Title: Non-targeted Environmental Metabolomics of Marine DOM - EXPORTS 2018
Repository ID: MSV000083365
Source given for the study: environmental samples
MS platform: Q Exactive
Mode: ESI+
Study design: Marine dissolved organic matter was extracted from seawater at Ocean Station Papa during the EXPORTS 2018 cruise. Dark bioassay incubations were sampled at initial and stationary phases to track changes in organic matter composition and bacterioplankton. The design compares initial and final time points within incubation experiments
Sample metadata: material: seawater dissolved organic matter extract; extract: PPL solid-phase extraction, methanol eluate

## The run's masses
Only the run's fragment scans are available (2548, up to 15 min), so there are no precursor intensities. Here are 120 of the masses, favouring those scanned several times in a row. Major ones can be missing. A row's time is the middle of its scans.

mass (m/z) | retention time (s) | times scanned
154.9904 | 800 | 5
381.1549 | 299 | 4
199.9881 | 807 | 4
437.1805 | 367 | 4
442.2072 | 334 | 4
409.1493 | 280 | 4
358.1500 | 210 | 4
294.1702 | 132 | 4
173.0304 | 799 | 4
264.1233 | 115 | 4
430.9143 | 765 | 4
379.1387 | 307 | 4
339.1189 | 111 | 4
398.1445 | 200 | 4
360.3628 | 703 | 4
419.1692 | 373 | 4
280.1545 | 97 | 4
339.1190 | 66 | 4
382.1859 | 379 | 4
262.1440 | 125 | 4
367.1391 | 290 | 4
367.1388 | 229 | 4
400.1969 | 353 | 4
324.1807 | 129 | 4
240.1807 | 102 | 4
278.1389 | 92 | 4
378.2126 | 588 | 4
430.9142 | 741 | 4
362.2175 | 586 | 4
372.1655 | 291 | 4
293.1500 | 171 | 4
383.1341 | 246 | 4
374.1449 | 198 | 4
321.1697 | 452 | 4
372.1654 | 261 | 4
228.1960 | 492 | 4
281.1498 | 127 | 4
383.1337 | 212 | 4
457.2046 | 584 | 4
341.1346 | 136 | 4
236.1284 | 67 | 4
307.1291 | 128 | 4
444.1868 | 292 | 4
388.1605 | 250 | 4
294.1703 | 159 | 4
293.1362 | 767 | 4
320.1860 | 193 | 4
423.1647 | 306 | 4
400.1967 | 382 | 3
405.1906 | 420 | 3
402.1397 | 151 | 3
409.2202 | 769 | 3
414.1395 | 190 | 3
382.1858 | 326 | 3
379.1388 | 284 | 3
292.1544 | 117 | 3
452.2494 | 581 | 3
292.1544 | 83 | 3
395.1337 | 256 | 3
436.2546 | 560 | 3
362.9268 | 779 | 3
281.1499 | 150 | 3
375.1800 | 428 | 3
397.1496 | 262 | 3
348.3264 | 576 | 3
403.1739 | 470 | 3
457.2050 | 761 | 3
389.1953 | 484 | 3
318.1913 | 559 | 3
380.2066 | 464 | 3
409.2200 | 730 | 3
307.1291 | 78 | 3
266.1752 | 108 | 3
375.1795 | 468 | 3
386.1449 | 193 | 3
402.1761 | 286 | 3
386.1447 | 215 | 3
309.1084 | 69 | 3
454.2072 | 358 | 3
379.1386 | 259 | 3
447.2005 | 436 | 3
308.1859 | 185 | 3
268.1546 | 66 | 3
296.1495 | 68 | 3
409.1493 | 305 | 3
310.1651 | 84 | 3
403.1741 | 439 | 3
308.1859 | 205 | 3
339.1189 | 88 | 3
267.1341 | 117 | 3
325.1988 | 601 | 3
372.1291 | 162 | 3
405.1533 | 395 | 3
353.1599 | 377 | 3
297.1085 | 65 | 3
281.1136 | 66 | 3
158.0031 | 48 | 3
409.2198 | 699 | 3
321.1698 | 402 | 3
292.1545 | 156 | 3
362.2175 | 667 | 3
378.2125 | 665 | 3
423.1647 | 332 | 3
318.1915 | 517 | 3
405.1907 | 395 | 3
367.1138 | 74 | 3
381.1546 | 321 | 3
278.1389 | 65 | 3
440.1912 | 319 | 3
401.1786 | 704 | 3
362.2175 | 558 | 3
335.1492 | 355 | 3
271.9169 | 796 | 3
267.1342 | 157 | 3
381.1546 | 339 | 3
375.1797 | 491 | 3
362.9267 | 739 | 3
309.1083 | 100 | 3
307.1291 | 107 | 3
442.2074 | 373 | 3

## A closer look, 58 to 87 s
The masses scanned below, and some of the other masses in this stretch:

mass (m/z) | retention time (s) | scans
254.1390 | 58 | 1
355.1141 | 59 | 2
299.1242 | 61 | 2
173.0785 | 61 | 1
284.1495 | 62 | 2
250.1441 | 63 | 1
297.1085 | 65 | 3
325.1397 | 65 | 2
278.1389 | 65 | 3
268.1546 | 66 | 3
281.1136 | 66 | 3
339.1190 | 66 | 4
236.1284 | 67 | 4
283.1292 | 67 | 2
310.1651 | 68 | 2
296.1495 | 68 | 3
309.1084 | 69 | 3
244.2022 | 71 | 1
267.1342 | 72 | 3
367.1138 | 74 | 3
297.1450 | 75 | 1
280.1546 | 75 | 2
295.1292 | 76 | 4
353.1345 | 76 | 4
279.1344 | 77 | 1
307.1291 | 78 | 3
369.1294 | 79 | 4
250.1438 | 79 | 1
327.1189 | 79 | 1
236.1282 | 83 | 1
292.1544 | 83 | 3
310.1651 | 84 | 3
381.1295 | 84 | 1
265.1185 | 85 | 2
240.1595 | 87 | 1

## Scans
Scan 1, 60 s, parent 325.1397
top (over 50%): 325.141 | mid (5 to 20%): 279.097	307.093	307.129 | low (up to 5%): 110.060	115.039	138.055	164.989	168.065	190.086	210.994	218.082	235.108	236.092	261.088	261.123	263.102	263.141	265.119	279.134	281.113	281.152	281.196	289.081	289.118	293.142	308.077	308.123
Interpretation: C15H21N2O6+; most likely C15H20N2O6 as [M+H]+. No structure assigned.
Fragment ions: 325.141 C15H21N2O6+ precursor; 307.129 C15H19N2O5+ (H2O lost); 289.118 C15H17N2O4+ (2 H2O lost); 281.113 C13H17N2O5+ (C2H4O lost); 279.134 C14H19N2O4+ (CH2O2 lost); 279.097 C13H15N2O5+ (C2H6O lost); 265.119 C13H17N2O4+ (C2H4O2 lost); 263.102 C13H15N2O4+ (C2H6O2 lost); 261.123 C14H17N2O3+ (CH2O2 + H2O lost); 261.088 C13H13N2O4+; 236.092 C12H14NO4+ (C3H7NO2 lost); 235.108 C12H15N2O3+ (C3H6O3 lost); 218.082 C12H12NO3+; 190.086 C11H12NO2+; 168.065 C8H10NO3+; 138.055 C7H8NO2+; 115.039 C5H7O3+; 110.060 C6H8NO+

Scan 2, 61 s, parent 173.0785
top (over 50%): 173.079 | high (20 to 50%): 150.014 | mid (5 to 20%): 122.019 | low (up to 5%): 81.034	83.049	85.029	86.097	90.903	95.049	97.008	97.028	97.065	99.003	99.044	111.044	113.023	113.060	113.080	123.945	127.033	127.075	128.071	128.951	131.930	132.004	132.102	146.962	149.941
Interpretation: Best ion formula, uncertain: C6H14NaO4+.

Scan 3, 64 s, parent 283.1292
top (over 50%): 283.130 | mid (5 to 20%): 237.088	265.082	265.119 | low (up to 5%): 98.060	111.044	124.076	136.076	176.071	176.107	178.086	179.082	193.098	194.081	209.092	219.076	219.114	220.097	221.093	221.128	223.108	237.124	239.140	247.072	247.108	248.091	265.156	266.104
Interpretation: Best ion formula, uncertain: C13H19N2O5+.
Fragment ions: 283.130 C13H19N2O5+ precursor; 265.119 C13H17N2O4+ (H2O lost); 248.091 C13H14NO4+ (H2O + NH3 lost); 247.108 C13H15N2O3+ (2 H2O lost); 237.124 C12H17N2O3+ (CH2O2 lost); 223.108 C11H15N2O3+ (C2H4O2 lost); 221.128 C12H17N2O2+ (CH2O3 lost); 221.093 C11H13N2O3+ (C2H6O2 lost); 220.097 C12H14NO3+ (CH5NO2 lost); 219.114 C12H15N2O2+ (CH2O2 + H2O lost); 219.076 C11H11N2O3+; 209.092 C10H13N2O3+ (C3H6O2 lost); 194.081 C10H12NO3+ (C3H7NO2 lost); 193.098 C10H13N2O2+ (C3H6O3 lost); 179.082 C9H11N2O2+; 178.086 C10H12NO2+; 176.107 C11H14NO+; 176.071 C10H10NO2+; 136.076 C8H10NO+; 124.076 C7H10NO+; 111.044 C6H7O2+; 98.060 C5H8NO+

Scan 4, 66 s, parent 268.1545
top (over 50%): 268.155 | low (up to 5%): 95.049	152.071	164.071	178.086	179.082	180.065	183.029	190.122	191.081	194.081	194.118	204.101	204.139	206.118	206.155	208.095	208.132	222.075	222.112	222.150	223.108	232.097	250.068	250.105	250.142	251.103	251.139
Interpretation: Best ion formula, uncertain: C14H22NO4+. A better scan would help confirm this.

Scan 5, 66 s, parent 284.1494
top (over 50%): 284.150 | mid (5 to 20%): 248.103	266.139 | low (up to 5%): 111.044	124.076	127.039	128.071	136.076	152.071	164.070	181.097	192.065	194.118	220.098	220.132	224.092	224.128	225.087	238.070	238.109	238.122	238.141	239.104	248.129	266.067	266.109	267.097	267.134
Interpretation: Composition C14H22NO5+; not identified further. This ion alone may not settle the call.
Fragment ions: 284.150 C14H22NO5+ precursor; 266.139 C14H20NO4+ (H2O lost); 248.129 C14H18NO3+ (2 H2O lost); 224.128 C12H18NO3+ (C2H4O2 lost); 224.092 C11H14NO4+ (C3H8O lost); 220.098 C12H14NO3+; 194.118 C11H16NO2+ (C3H6O3 lost); 164.070 C9H10NO2+; 152.071 C8H10NO2+; 136.076 C8H10NO+; 128.071 C6H10NO2+; 127.039 C6H7O3+; 124.076 C7H10NO+; 111.044 C6H7O2+

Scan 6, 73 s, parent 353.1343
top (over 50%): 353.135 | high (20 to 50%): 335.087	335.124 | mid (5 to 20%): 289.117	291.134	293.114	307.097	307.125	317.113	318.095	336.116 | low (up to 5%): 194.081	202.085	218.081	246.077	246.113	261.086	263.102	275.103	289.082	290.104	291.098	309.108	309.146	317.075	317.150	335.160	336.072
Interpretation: Best ion formula, uncertain: C16H21N2O7+.

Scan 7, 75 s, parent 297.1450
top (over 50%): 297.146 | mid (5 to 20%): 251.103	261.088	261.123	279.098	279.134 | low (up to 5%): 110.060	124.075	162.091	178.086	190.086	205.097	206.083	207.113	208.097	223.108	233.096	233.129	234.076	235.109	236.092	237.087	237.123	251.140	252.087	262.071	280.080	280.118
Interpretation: Best ion formula, uncertain: C14H21N2O5+. This ion alone may not settle the call.
Fragment ions: 297.146 C14H21N2O5+ precursor; 280.118 C14H18NO5+ (NH3 lost); 279.134 C14H19N2O4+ (H2O lost); 261.123 C14H17N2O3+ (2 H2O lost); 252.087 C12H14NO5+ (C2H7N lost); 251.140 C13H19N2O3+ (CH2O2 lost); 251.103 C12H15N2O4+ (C2H6O lost); 237.123 C12H17N2O3+ (C2H4O2 lost); 237.087 C11H13N2O4+ (C3H8O lost); 236.092 C12H14NO4+ (C2H7NO lost); 235.109 C12H15N2O3+ (C2H6O2 lost); 234.076 C12H12NO4+; 233.129 C13H17N2O2+ (CH2O2 + H2O lost); 223.108 C11H15N2O3+ (C3H6O2 lost); 208.097 C11H14NO3+ (C3H7NO2 lost); 207.113 C11H15N2O2+ (C3H6O3 lost); 205.097 C11H13N2O2+ (C3H8O3 lost); 190.086 C11H12NO2+; 178.086 C10H12NO2+; 162.091 C10H12NO+; 124.075 C7H10NO+; 110.060 C6H8NO+

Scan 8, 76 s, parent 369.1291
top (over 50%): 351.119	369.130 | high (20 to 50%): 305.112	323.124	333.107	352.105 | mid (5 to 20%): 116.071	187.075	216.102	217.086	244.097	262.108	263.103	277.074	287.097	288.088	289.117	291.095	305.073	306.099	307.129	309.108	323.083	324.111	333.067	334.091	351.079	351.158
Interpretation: Precursor loses H2O to 351.119, H2O + NH3 to 334.091, 2 H2O to 333.107, CH2O2 to 323.124. Small ions: 116.071 C5H10NO2+.

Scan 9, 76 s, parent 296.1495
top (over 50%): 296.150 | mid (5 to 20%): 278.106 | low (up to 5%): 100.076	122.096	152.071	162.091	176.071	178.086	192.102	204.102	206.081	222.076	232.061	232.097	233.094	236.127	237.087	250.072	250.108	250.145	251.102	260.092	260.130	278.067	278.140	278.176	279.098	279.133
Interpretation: Composition C15H22NO5+; not identified further. This ion alone may not settle the call.

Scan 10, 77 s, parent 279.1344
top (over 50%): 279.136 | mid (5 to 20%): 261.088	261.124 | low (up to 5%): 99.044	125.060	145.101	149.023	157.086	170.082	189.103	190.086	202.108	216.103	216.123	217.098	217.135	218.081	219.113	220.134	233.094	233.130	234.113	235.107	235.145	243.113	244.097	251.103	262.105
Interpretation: Precursor loses H2O to 261.124, 2 H2O to 243.113, CH2O2 to 233.130, C2H6O to 233.094. Small ions: 170.082 C8H12NO3+, 157.086 C8H13O3+, 149.023 C8H5O3+, 145.101 C11H13+, 125.060 C7H9O2+, 99.044 C5H7O2+.

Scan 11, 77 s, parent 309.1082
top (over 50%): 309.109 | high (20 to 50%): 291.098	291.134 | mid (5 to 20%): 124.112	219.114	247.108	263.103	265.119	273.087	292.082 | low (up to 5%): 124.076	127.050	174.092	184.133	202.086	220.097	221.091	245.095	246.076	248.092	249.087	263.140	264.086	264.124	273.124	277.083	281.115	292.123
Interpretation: C14H17N2O6+; most likely C14H16N2O6 as [M+H]+. No structure assigned.
Possible structures for C14H16N2O6 [M+H]+ (probability): Indicaxanthin, O=C([O-])C1=CC(=CC=[N+]2CCCC2C(=O)O)CC(C(=O)O)N1: 12%; other: 88%
Fragment ions: 309.109 C14H17N2O6+ precursor; 292.082 C14H14NO6+ (NH3 lost); 291.098 C14H15N2O5+ (H2O lost); 277.083 C13H13N2O5+ (CH4O lost); 273.087 C14H13N2O4+ (2 H2O lost); 265.119 C13H17N2O4+ (CO2 lost); 264.086 C13H14NO5+ (CH3NO lost); 263.103 C13H15N2O4+ (CH2O2 lost); 249.087 C12H13N2O4+ (C2H4O2 lost); 248.092 C13H14NO4+ (CH3NO2 lost); 247.108 C13H15N2O3+ (CH2O3 lost); 246.076 C13H12NO4+ (CH5NO2 lost); 221.091 C11H13N2O3+ (C3H4O3 lost); 220.097 C12H14NO3+ (C2H3NO3 lost); 219.114 C12H15N2O2+ (C2H2O4 lost); 202.086 C12H12NO2+; 174.092 C11H12NO+; 127.050 C5H7N2O2+; 124.112 C8H14N+; 124.076 C7H10NO+

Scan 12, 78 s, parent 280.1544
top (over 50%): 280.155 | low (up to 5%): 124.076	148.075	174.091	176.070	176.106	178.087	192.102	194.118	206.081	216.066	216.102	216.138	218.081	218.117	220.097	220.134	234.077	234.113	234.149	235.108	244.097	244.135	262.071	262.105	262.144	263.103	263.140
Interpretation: Composition C15H22NO4+; not identified further.
Fragment ions: 280.155 C15H22NO4+ precursor; 262.144 C15H20NO3+ (H2O lost); 234.149 C14H20NO2+ (CH2O2 lost); 234.113 C13H16NO3+ (C2H6O lost); 220.134 C13H18NO2+ (C2H4O2 lost); 220.097 C12H14NO3+ (C3H8O lost); 218.081 C12H12NO3+; 216.138 C14H18NO+ (CH2O2 + H2O lost); 216.102 C13H14NO2+; 206.081 C11H12NO3+ (C4H10O lost); 194.118 C11H16NO2+ (C4H6O2 lost); 192.102 C11H14NO2+ (C4H8O2 lost); 178.087 C10H12NO2+; 176.106 C11H14NO+; 176.070 C10H10NO2+; 174.091 C11H12NO+; 148.075 C9H10NO+; 124.076 C7H10NO+

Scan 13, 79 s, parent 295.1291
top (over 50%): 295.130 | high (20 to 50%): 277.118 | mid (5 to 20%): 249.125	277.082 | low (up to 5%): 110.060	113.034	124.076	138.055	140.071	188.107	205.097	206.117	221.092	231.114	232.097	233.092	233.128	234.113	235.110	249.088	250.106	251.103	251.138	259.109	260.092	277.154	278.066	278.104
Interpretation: Composition C14H19N2O5+; not identified further.
Fragment ions: 295.130 C14H19N2O5+ precursor; 277.118 C14H17N2O4+ (H2O lost); 260.092 C14H14NO4+ (H2O + NH3 lost); 259.109 C14H15N2O3+ (2 H2O lost); 251.138 C13H19N2O3+ (CO2 lost); 251.103 C12H15N2O4+ (C2H4O lost); 249.088 C12H13N2O4+ (C2H6O lost); 234.113 C13H16NO3+ (CH3NO2 lost); 233.128 C13H17N2O2+ (CH2O3 lost); 233.092 C12H13N2O3+ (C2H6O2 lost); 232.097 C13H14NO3+ (CH5NO2 lost); 221.092 C11H13N2O3+ (C3H6O2 lost); 206.117 C12H16NO2+ (C2H3NO3 lost); 205.097 C11H13N2O2+ (C3H6O3 lost); 188.107 C12H14NO+; 140.071 C7H10NO2+; 138.055 C7H8NO2+; 124.076 C7H10NO+; 113.034 C4H5N2O2+; 110.060 C6H8NO+

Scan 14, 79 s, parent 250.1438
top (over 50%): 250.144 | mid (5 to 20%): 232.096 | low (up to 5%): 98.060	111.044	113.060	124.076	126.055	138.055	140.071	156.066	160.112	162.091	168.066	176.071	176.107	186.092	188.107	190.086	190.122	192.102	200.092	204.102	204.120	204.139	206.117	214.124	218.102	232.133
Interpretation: Composition C14H20NO3+; not identified further.
Fragment ions: 250.144 C14H20NO3+ precursor; 232.133 C14H18NO2+ (H2O lost); 214.124 C14H16NO+ (2 H2O lost); 206.117 C12H16NO2+ (C2H4O lost); 204.139 C13H18NO+ (CH2O2 lost); 204.102 C12H14NO2+ (C2H6O lost); 192.102 C11H14NO2+ (C3H6O lost); 190.122 C12H16NO+ (C2H4O2 lost); 190.086 C11H12NO2+ (C3H8O lost); 188.107 C12H14NO+ (C2H6O2 lost); 186.092 C12H12NO+; 176.107 C11H14NO+ (C3H6O2 lost); 176.071 C10H10NO2+ (C4H10O lost); 168.066 C8H10NO3+ (C6H10 lost); 162.091 C10H12NO+ (C4H8O2 lost); 160.112 C11H14N+ (C3H6O3 lost); 156.066 C7H10NO3+ (C7H10 lost); 140.071 C7H10NO2+; 138.055 C7H8NO2+; 126.055 C6H8NO2+; 124.076 C7H10NO+; 113.060 C6H9O2+; 111.044 C6H7O2+; 98.060 C5H8NO+

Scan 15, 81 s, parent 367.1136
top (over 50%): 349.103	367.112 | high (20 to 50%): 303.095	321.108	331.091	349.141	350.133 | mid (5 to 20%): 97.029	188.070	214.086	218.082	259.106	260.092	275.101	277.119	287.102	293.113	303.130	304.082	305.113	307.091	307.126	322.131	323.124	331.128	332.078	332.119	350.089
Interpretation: Composition C16H19N2O8+; not identified further.

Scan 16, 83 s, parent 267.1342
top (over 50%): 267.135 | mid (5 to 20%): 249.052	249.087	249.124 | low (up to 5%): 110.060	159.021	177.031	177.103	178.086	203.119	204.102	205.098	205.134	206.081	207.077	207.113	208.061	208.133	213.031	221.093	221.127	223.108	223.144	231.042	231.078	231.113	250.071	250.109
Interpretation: Best ion formula, uncertain: C13H19N2O4+. A better scan would help confirm this.

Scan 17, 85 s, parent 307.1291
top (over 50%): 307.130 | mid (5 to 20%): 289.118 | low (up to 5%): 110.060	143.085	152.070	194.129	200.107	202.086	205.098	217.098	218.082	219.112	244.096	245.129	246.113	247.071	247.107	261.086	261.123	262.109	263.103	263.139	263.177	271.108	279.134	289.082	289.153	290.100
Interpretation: Composition C15H19N2O5+; not identified further.
Fragment ions: 307.130 C15H19N2O5+ precursor; 289.118 C15H17N2O4+ (H2O lost); 279.134 C14H19N2O4+ (CO lost); 271.108 C15H15N2O3+ (2 H2O lost); 263.139 C14H19N2O3+ (CO2 lost); 263.103 C13H15N2O4+ (C2H4O lost); 261.123 C14H17N2O3+ (CH2O2 lost); 247.071 C12H11N2O4+ (C3H8O lost); 246.113 C14H16NO3+ (CH3NO2 lost); 245.129 C14H17N2O2+ (CH2O3 lost); 218.082 C12H12NO3+ (C3H7NO2 lost); 217.098 C12H13N2O2+ (C3H6O3 lost); 205.098 C11H13N2O2+; 202.086 C12H12NO2+; 200.107 C13H14NO+; 152.070 C8H10NO2+; 143.085 C11H11+; 110.060 C6H8NO+

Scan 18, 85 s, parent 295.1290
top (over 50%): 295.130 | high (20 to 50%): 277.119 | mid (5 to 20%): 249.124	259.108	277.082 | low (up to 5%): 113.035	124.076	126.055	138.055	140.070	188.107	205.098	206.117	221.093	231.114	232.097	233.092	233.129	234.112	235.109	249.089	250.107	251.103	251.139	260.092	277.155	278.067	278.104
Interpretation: Composition C14H19N2O5+; not identified further.
Fragment ions: 295.130 C14H19N2O5+ precursor; 277.119 C14H17N2O4+ (H2O lost); 260.092 C14H14NO4+ (H2O + NH3 lost); 259.108 C14H15N2O3+ (2 H2O lost); 251.139 C13H19N2O3+ (CO2 lost); 251.103 C12H15N2O4+ (C2H4O lost); 250.107 C13H16NO4+ (CH3NO lost); 249.124 C13H17N2O3+ (CH2O2 lost); 234.112 C13H16NO3+ (CH3NO2 lost); 233.129 C13H17N2O2+ (CH2O3 lost); 233.092 C12H13N2O3+ (C2H6O2 lost); 232.097 C13H14NO3+ (CH5NO2 lost); 221.093 C11H13N2O3+ (C3H6O2 lost); 206.117 C12H16NO2+ (C2H3NO3 lost); 205.098 C11H13N2O2+ (C3H6O3 lost); 188.107 C12H14NO+; 140.070 C7H10NO2+; 138.055 C7H8NO2+; 126.055 C6H8NO2+; 124.076 C7H10NO+; 113.035 C4H5N2O2+

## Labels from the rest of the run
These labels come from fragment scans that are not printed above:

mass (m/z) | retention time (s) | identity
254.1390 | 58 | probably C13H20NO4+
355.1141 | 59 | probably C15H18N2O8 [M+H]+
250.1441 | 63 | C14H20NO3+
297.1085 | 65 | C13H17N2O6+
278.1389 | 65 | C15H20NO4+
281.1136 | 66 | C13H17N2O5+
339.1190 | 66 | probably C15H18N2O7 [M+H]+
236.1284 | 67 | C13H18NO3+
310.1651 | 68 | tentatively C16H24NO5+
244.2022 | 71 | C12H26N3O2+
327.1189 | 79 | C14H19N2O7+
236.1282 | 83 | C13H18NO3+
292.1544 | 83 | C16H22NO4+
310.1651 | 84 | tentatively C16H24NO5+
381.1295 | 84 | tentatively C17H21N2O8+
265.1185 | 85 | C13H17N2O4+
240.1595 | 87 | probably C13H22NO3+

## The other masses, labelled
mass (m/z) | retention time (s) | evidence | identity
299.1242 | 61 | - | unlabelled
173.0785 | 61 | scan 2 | tentatively C6H14NaO4+
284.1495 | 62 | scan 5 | probably C14H22NO5+
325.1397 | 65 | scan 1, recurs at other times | probably C15H20N2O6 [M+H]+ (perhaps background, or a peak's tail)
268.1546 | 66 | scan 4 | tentatively C14H22NO4+
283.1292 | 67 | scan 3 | tentatively C13H19N2O5+
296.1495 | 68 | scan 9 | probably C15H22NO5+
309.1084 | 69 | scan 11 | probably C14H16N2O6 [M+H]+
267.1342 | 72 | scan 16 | tentatively C13H19N2O4+
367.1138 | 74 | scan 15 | probably C16H19N2O8+
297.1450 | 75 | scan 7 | tentatively C14H21N2O5+
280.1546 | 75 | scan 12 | C15H22NO4+
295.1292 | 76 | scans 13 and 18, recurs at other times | C14H19N2O5+ (perhaps background, or a peak's tail)
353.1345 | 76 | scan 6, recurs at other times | tentatively C16H21N2O7+ (perhaps background, or a peak's tail)
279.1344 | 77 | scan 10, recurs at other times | unlabelled (perhaps background, or a peak's tail)
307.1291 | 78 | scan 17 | C15H19N2O5+
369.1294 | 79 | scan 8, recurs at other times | unlabelled (perhaps background, or a peak's tail)
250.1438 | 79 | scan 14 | C14H20NO3+